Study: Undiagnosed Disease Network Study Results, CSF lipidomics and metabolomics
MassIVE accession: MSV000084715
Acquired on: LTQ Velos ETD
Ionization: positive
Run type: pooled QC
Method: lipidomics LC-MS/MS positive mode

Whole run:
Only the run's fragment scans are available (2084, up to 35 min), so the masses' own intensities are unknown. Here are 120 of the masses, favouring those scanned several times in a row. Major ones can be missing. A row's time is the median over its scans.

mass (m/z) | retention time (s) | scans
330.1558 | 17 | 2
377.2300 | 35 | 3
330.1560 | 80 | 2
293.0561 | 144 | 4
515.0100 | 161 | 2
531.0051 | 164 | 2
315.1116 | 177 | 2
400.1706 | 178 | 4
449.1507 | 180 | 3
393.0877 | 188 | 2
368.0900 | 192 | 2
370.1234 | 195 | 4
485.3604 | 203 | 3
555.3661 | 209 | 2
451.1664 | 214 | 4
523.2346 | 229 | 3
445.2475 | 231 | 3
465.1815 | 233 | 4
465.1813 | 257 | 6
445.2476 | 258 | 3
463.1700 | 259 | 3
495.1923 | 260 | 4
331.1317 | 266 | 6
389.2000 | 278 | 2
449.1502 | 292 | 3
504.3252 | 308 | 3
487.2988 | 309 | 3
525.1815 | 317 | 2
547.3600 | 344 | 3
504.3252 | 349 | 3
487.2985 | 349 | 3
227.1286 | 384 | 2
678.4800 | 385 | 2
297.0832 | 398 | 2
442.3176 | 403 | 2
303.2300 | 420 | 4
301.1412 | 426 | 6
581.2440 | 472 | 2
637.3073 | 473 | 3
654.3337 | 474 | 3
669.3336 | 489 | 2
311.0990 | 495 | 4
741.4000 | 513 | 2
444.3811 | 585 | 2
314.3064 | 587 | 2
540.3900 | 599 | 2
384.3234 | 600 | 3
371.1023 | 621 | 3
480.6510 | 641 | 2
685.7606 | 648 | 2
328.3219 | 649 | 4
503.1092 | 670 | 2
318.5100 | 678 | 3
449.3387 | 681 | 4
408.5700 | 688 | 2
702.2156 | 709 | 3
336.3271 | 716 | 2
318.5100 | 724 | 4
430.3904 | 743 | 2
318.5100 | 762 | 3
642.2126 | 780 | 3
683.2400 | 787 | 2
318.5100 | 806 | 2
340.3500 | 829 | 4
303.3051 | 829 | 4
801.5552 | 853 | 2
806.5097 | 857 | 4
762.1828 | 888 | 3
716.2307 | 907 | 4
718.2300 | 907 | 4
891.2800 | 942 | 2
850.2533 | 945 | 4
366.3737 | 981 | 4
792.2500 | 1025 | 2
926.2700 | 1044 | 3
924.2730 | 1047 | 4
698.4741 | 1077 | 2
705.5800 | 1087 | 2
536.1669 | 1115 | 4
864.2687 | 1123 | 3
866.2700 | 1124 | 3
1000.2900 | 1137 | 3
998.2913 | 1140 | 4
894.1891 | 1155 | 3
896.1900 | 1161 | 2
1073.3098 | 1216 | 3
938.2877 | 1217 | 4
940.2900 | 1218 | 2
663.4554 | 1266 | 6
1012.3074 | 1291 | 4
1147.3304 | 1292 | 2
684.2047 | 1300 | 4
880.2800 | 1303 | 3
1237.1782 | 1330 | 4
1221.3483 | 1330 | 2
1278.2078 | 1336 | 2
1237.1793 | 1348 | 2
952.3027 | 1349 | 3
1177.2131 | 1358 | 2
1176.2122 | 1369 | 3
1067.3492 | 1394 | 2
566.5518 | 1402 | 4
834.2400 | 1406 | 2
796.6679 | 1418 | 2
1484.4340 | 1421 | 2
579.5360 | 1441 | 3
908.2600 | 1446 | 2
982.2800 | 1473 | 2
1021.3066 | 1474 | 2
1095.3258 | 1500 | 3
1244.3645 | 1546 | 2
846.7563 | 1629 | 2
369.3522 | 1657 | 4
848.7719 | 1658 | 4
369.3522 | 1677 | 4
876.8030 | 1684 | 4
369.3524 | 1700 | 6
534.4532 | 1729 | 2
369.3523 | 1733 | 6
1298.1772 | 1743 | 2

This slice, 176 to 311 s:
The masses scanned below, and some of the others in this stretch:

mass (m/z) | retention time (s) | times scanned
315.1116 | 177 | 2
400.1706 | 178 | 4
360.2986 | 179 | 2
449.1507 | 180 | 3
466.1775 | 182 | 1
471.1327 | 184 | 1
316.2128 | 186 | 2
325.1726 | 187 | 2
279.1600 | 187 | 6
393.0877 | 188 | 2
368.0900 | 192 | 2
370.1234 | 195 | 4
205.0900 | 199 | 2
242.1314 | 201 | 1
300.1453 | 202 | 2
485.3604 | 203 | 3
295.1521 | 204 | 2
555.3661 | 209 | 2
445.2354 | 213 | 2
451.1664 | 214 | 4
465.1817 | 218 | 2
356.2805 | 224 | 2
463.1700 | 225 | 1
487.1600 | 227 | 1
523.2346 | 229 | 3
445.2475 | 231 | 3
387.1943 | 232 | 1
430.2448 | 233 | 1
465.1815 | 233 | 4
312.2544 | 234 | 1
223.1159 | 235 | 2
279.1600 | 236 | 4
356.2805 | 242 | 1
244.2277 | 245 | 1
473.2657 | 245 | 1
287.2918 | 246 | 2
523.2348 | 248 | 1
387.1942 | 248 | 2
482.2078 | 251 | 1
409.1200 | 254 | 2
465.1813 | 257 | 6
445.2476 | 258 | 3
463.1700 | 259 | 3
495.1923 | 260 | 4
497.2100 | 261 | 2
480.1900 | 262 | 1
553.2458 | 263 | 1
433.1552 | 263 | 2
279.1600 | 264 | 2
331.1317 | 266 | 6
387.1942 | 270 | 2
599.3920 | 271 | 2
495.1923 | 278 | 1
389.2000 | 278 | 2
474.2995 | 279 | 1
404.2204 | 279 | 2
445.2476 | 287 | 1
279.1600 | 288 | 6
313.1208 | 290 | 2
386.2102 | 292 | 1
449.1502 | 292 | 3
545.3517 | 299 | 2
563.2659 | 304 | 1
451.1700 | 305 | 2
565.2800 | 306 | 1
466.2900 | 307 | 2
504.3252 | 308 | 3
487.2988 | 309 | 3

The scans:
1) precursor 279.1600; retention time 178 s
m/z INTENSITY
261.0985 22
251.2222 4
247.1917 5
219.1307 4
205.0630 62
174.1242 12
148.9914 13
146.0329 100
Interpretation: Composition C16H23O4+; not identified further. A better scan would help confirm this. Much of the strong signal is not assigned to this ion.

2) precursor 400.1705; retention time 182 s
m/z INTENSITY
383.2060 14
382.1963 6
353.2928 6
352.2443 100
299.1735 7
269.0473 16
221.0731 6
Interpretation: Composition C21H26N3O3S+; not identified further. A better scan would help confirm this. Much of the strong signal is not assigned to this ion.

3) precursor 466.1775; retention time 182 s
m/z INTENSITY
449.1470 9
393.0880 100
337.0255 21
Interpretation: Ranked ion formulas (unconfirmed): C28H24N3O4+ 0.75. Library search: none.

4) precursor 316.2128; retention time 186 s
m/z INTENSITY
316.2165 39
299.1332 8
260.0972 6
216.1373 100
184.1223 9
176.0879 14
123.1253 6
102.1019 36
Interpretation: Composition C16H30NO5+; not identified further. A better scan would help confirm this. Estimated probability 0.98.

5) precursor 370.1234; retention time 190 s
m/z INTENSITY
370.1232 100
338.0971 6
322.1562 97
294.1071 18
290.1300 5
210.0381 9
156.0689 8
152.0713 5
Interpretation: Ranked ion formulas (unconfirmed): C19H20N3O3S+ 0.62. Top candidate: [M+H]+ of C19H19N3O3S. Under C19H20N3O3S+: peaks explained: 338.0971 C18H16N3O2S+, 322.1562 C19H20N3O2+, 294.1071 C17H16N3S+, 290.1300 C18H16N3O+, 210.0381 C13H8NS+, 152.0713 C8H10NO2+. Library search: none.

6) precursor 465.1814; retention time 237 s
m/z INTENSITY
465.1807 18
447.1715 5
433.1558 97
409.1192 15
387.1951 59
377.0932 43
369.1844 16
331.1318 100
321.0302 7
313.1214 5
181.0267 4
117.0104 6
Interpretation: Mass differences fit CH4O to 433.1558, C4H8 to 409.1192. Ranked ion formulas (unconfirmed): C20H35O8P2+ 0.66. Top candidate: [M+H]+ of C20H34O8P2. Under C20H35O8P2+: assigned ions: 447.1715 C20H33O7P2+, 433.1558 C19H31O7P2+, 409.1192 C16H27O8P2+, 377.0932 C15H23O7P2+, 369.1844 C19H30O5P+, 321.0302 C11H15O7P2+, 313.1214 C15H22O5P+, 181.0267 C5H10O5P+. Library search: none.

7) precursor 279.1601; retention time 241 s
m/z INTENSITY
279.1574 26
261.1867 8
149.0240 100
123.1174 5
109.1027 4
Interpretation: Likely formula C16H22O4 ([M+H]+, ion C16H23O4+). Estimated probability 0.95. Class: Benzene and substituted derivatives.
Peak formulas, by exact mass: 123.1174 C9H15+ | 149.0240 C8H5O3+ | 279.1574 C16H23O4+ precursor

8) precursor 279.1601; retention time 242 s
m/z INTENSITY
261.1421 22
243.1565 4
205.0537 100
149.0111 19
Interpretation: Composition C16H23O4+; not identified further. A better scan would help confirm this. Much of the strong signal is not assigned to this ion.

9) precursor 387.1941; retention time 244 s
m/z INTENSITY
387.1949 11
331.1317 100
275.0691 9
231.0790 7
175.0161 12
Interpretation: Mass differences fit C4H8 to 331.1317. Ranked ion formulas (unconfirmed): C19H32O6P+ 0.58; C24H28NaO3+ 0.09. Under C19H32O6P+: fragments: 331.1317 C15H24O6P+, 275.0691 C11H16O6P+, 231.0790 C10H16O4P+, 175.0161 C6H8O4P+. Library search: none.

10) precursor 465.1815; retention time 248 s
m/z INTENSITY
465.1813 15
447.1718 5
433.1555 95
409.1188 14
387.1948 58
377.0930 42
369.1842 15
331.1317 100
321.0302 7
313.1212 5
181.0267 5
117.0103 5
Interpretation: Mass differences fit CH4O to 433.1555, C4H8 to 409.1188. Ranked ion formulas (unconfirmed): C20H35O8P2+ 0.65. Top candidate: [M+H]+ of C20H34O8P2. Under C20H35O8P2+: fragment formulas: 447.1718 C20H33O7P2+, 433.1555 C19H31O7P2+, 409.1188 C16H27O8P2+, 377.0930 C15H23O7P2+, 369.1842 C19H30O5P+, 321.0302 C11H15O7P2+, 313.1212 C15H22O5P+, 181.0267 C5H10O5P+. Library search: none.

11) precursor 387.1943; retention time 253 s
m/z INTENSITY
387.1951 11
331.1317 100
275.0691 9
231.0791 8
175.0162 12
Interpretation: Mass differences fit C4H8 to 331.1317. Ranked ion formulas (unconfirmed): C19H32O6P+ 0.56; C24H28NaO3+ 0.08. Under C19H32O6P+: fragment formulas: 331.1317 C15H24O6P+, 275.0691 C11H16O6P+, 231.0791 C10H16O4P+, 175.0162 C6H8O4P+. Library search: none.

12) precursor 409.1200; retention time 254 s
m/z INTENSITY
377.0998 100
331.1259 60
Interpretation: Likely metal adduct ion. A better scan would help confirm this. Estimated probability 0.79.

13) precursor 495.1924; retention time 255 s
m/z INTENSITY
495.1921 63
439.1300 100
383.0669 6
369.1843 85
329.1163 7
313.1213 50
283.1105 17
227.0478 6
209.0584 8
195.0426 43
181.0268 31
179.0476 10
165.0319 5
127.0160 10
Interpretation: Mass differences fit C4H8 to 439.1300. Ranked ion formulas (unconfirmed): C21H37O9P2+ 0.82. Top candidate: [M+H]+ of C21H36O9P2. Under C21H37O9P2+: assigned ions: 439.1300 C17H29O9P2+, 383.0669 C13H21O9P2+, 369.1843 C19H30O5P+, 329.1163 C15H22O6P+, 313.1213 C15H22O5P+, 283.1105 C14H20O4P+, 227.0478 C10H12O4P+, 209.0584 C7H14O5P+, 195.0426 C6H12O5P+, 181.0268 C5H10O5P+, 179.0476 C6H12O4P+, 165.0319 C5H10O4P+, 127.0160 C2H8O4P+. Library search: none.

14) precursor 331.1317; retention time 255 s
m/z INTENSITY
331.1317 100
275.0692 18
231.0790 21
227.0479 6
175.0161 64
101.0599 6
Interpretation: Tentative composition C15H24O6P+. Estimated probability 0.50.
Peak formulas, by exact mass: 101.0599 C5H9O2+ | 175.0161 C6H8O4P+ | 227.0479 C10H12O4P+ | 231.0790 C10H16O4P+ | 275.0692 C11H16O6P+ (C4H8 lost) | 331.1317 C15H24O6P+ precursor
Structure candidates for C15H23O6P [M+H]+, most likely first: CCCCOP(=O)(OCC1(CO)COC1)Oc1ccccc1 (in silico): 0.15 | something else: 0.85

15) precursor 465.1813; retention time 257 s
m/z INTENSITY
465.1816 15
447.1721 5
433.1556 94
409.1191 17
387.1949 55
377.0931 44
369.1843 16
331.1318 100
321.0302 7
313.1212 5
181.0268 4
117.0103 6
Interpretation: Mass differences fit CH4O to 433.1556, C4H8 to 409.1191. Ranked ion formulas (unconfirmed): C20H35O8P2+ 0.66. Top candidate: [M+H]+ of C20H34O8P2. Under C20H35O8P2+: assigned ions: 447.1721 C20H33O7P2+, 433.1556 C19H31O7P2+, 409.1191 C16H27O8P2+, 377.0931 C15H23O7P2+, 369.1843 C19H30O5P+, 321.0302 C11H15O7P2+, 313.1212 C15H22O5P+, 181.0268 C5H10O5P+. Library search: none.

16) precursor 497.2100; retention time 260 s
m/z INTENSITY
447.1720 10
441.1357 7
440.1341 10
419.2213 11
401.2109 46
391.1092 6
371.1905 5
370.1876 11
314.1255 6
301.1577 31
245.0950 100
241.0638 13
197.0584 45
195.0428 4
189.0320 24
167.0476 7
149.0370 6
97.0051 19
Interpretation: Tentative composition C21H39O9P2+. Estimated probability 0.51.
Peak formulas, by exact mass: 97.0051 CH6O3P+ | 149.0370 C5H10O3P+ | 167.0476 C5H12O4P+ | 189.0320 C7H10O4P+ | 195.0428 C6H12O5P+ | 197.0584 C6H14O5P+ | 241.0638 C11H14O4P+ | 245.0950 C11H18O4P+ | 301.1577 C15H26O4P+ | 401.2109 C20H34O6P+ (CH5O3P lost) | 447.1720 C20H33O7P2+

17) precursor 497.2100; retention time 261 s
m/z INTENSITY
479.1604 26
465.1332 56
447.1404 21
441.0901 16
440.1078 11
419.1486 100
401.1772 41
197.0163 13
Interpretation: Tentative composition C25H30ClN6O3+. A better scan would help confirm this.

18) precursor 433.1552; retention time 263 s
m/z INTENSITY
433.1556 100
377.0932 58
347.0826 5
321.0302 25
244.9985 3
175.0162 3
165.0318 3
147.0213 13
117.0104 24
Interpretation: Tentative composition C19H31O7P2+. Estimated probability 0.54.
Peak formulas, by exact mass: 147.0213 C5H8O3P+ | 165.0318 C5H10O4P+ | 175.0162 C6H8O4P+ | 244.9985 C5H11O7P2+ | 321.0302 C11H15O7P2+ | 347.0826 C14H21O6P2+ (C5H10O lost) | 377.0932 C15H23O7P2+ (C4H8 lost) | 433.1556 C19H31O7P2+ precursor
Structure candidates for C19H30O7P2 [M+H]+, most likely first: CC(C)(C)c1ccc(OP2(=O)OCC3(COP(=O)(O)C3)CO2)c(C(C)(C)C)c1 (in silico): 0.16 | something else: 0.84

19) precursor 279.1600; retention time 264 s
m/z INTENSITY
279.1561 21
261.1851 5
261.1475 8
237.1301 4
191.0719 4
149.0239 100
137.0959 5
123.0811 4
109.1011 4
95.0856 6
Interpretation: Likely formula C16H22O4 ([M+H]+, ion C16H23O4+). Estimated probability 0.92. Class: Benzene and substituted derivatives.
Peak formulas, by exact mass: 95.0856 C7H11+ | 109.1011 C8H13+ | 123.0811 C8H11O+ | 137.0959 C9H13O+ | 149.0239 C8H5O3+ | 191.0719 C11H11O3+ (C5H12O lost)

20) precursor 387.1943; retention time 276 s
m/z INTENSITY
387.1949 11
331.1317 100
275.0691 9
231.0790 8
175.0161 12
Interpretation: Mass differences fit C4H8 to 331.1317. Ranked ion formulas (unconfirmed): C19H32O6P+ 0.56; C24H28NaO3+ 0.09. Under C19H32O6P+: fragment formulas: 331.1317 C15H24O6P+, 275.0691 C11H16O6P+, 231.0790 C10H16O4P+, 175.0161 C6H8O4P+. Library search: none.

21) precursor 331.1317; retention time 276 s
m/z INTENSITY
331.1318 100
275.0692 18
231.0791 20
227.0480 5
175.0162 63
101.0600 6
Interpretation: Tentative composition C15H24O6P+. Estimated probability 0.50.
Peak formulas, by exact mass: 101.0600 C5H9O2+ | 175.0162 C6H8O4P+ | 227.0480 C10H12O4P+ | 231.0791 C10H16O4P+ | 275.0692 C11H16O6P+ (C4H8 lost) | 331.1318 C15H24O6P+ precursor
Structure candidates for C15H23O6P [M+H]+, most likely first: CCCCOP(=O)(OCC1(CO)COC1)Oc1ccccc1 (in silico): 0.15 | something else: 0.85

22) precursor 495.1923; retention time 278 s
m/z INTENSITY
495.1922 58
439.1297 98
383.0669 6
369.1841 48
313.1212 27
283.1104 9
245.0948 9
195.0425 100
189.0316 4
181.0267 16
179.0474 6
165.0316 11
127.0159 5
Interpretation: Mass differences fit C4H8 to 439.1297. Ranked ion formulas (unconfirmed): C21H37O9P2+ 0.84. Top candidate: [M+H]+ of C21H36O9P2. Under C21H37O9P2+: fragments: 439.1297 C17H29O9P2+, 383.0669 C13H21O9P2+, 369.1841 C19H30O5P+, 313.1212 C15H22O5P+, 283.1104 C14H20O4P+, 245.0948 C11H18O4P+, 195.0425 C6H12O5P+, 189.0316 C7H10O4P+, 181.0267 C5H10O5P+, 179.0474 C6H12O4P+, 165.0316 C5H10O4P+, 127.0159 C2H8O4P+. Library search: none.

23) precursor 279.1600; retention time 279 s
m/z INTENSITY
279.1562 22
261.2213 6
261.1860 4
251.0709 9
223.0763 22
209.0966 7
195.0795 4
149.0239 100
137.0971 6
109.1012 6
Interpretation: Likely formula C16H22O4 ([M+H]+, ion C16H23O4+). Estimated probability 0.91. Class: Benzene and substituted derivatives.
Peak formulas, by exact mass: 109.1012 C8H13+ | 137.0971 C9H13O+ | 149.0239 C8H5O3+ | 209.0966 C15H13O+

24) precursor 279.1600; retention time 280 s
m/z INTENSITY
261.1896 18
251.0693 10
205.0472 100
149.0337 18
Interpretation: Composition C16H23O4+; not identified further. A better scan would help confirm this. Much of the strong signal is not assigned to this ion.

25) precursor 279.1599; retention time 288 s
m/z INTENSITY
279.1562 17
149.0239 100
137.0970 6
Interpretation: Likely formula C16H22O4 ([M+H]+, ion C16H23O4+). Estimated probability 0.95. Class: Benzene and substituted derivatives.
Peak formulas, by exact mass: 137.0970 C9H13O+ | 149.0239 C8H5O3+

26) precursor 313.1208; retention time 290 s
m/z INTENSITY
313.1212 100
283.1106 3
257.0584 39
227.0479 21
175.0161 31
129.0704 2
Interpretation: Mass differences fit C4H8 to 257.0584. Low-mass fragments fit 129.0704 C10H9+. Ranked ion formulas (unconfirmed): C20H18NaO2+ 0.11. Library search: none.

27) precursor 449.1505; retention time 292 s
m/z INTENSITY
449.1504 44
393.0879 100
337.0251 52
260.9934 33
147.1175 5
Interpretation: Mass differences fit C4H8 to 393.0879. Ranked ion formulas (unconfirmed): C19H31O8P2+ 0.33; C24H27NaO5P+ 0.09. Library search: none.

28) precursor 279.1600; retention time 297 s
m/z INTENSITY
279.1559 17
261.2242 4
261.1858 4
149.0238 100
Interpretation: [M+H]+ of C16H22O4; a weak lead is Dibutyl phthalate, CCCCOC(=O)c1ccccc1C(=O)OCCCC or something close to it. Estimated probability 0.50. Class: Benzene and substituted derivatives.
Peak formulas, by exact mass: 149.0238 C8H5O3+

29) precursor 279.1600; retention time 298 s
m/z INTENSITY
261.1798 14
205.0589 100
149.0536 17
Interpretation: Composition C16H23O4+; not identified further. A better scan would help confirm this. Much of the strong signal is not assigned to this ion.

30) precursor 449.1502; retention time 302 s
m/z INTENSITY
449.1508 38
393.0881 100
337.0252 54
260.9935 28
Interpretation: Mass differences fit C4H8 to 393.0881. Ranked ion formulas (unconfirmed): C19H31O8P2+ 0.41; C24H27NaO5P+ 0.10. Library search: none.

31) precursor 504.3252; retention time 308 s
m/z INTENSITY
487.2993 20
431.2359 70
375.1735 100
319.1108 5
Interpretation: Tentative composition C29H47NO4P+. Estimated probability 0.59.
Peak formulas, by exact mass: 319.1108 C17H20O4P+ | 375.1735 C21H28O4P+ | 431.2359 C25H36O4P+ (C4H11N lost) | 487.2993 C29H44O4P+ (NH3 lost)
Structure candidates for C29H43O4P [M+NH4]+, most likely first: CC(C)(C)c1cc2c(c(C(C)(C)C)c1)OP(=O)(O)Oc1c(cc(C(C)(C)C)cc1C(C)(C)C)C2: 0.47 | something else: 0.53

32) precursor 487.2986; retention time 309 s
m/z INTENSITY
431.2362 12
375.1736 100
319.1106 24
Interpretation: Tentatively CC(C)(C)c1cc2c(c(C(C)(C)C)c1)OP(=O)(O)Oc1c(cc(C(C)(C)C)cc1C(C)(C)C)C2 (C29H43O4P, [M+H]+). Estimated probability 0.54. Class: Organic phosphoric acids and derivatives.
Peak formulas, by exact mass: 319.1106 C17H20O4P+ | 375.1736 C21H28O4P+ | 431.2362 C25H36O4P+ (C4H8 lost)
Structure candidates for C29H43O4P [M+H]+, most likely first: CC(C)(C)c1cc2c(c(C(C)(C)C)c1)OP(=O)(O)Oc1c(cc(C(C)(C)C)cc1C(C)(C)C)C2: 0.54 | CC(C)(C)c1ccc2c(C(C)(C)C)c1Cc1c(C(C)(C)C)ccc(c1C(C)(C)C)OP(=O)(O)O2: 0.04 | COP1(=O)Oc2c(cc(C(C)(C)C)cc2C(C)(C)C)-c2cc(C(C)(C)C)cc(C(C)(C)C)c2O1: 0.04 | CC(C)(C)c1cc2c(c(C(C)(C)C)c1)Cc1c(cc(C(C)(C)C)cc1C(C)(C)C)OP(=O)(O)O2: 0.04 | something else: 0.34

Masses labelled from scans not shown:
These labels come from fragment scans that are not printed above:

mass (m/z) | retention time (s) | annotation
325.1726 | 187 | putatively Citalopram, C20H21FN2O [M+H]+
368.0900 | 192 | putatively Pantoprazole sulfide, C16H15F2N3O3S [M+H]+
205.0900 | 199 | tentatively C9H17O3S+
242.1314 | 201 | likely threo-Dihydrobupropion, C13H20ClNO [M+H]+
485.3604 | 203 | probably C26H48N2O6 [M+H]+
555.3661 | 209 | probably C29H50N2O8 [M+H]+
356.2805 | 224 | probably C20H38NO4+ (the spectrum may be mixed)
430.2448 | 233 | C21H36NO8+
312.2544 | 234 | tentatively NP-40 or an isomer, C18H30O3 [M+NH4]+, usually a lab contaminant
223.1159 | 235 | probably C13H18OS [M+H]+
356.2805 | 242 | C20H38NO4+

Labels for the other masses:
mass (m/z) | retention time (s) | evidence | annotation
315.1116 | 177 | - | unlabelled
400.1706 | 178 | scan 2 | probably C21H26N3O3S+ (the spectrum may be mixed)
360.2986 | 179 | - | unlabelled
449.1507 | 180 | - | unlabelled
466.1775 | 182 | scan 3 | unlabelled
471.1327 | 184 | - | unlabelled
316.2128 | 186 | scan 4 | probably C16H30NO5+
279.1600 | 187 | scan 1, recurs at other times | probably C16H23O4+ (the spectrum may be mixed) (perhaps background, or a peak's tail)
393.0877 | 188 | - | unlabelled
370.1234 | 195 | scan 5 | unlabelled
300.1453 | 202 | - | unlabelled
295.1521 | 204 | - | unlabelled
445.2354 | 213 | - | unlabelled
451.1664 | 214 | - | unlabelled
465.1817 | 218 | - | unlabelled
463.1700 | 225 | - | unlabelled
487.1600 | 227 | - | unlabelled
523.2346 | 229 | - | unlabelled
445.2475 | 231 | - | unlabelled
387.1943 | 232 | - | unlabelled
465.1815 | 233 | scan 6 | unlabelled
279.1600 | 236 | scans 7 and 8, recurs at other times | probably C16H22O4 [M+H]+ (perhaps background, or a peak's tail)
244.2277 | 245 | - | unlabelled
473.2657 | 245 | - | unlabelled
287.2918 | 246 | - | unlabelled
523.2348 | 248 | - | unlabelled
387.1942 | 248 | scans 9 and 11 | unlabelled
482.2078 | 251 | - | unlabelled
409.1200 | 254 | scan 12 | probably a metal adduct ion
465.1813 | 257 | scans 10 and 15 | unlabelled
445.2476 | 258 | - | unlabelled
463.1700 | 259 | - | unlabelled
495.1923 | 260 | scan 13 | unlabelled
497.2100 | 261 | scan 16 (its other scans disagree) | tentatively C21H39O9P2+
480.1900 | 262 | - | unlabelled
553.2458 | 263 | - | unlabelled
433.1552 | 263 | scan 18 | tentatively C19H31O7P2+
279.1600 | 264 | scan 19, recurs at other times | probably C16H22O4 [M+H]+ (perhaps background, or a peak's tail)
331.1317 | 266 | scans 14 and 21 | tentatively C15H24O6P+
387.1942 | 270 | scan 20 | unlabelled
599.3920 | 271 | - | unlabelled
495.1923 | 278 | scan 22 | unlabelled
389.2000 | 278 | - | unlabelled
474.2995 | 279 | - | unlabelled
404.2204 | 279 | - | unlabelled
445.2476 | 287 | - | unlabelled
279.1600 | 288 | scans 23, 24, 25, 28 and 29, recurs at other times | tentatively Dibutyl phthalate or an isomer, C16H22O4 [M+H]+, usually a lab contaminant (perhaps background, or a peak's tail)
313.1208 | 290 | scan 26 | unlabelled
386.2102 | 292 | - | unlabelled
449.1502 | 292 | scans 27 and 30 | unlabelled
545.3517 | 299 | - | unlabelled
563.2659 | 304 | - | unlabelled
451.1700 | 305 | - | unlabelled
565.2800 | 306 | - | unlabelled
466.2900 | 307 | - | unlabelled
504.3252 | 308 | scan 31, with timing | probably [M+NH4]+ of the molecule that gives 487.2988 (C29H43O4P), usually a lab contaminant
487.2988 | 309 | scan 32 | tentatively CC(C)(C)c1cc2c(c(C(C)(C)C)c1)OP(=O)(O)Oc1c(cc(C(C)(C)C)cc1C(C)(C)C)C2, C29H43O4P [M+H]+, usually a lab contaminant

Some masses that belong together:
- At 309 s, 2 masses probably come from one molecule, tentatively CC(C)(C)c1cc2c(c(C(C)(C)C)c1)OP(=O)(O)Oc1c(cc(C(C)(C)C)cc1C(C)(C)C)C2 (C29H43O4P), usually a lab contaminant: 487.2988 [M+H]+ and 504.3252 [M+NH4]+.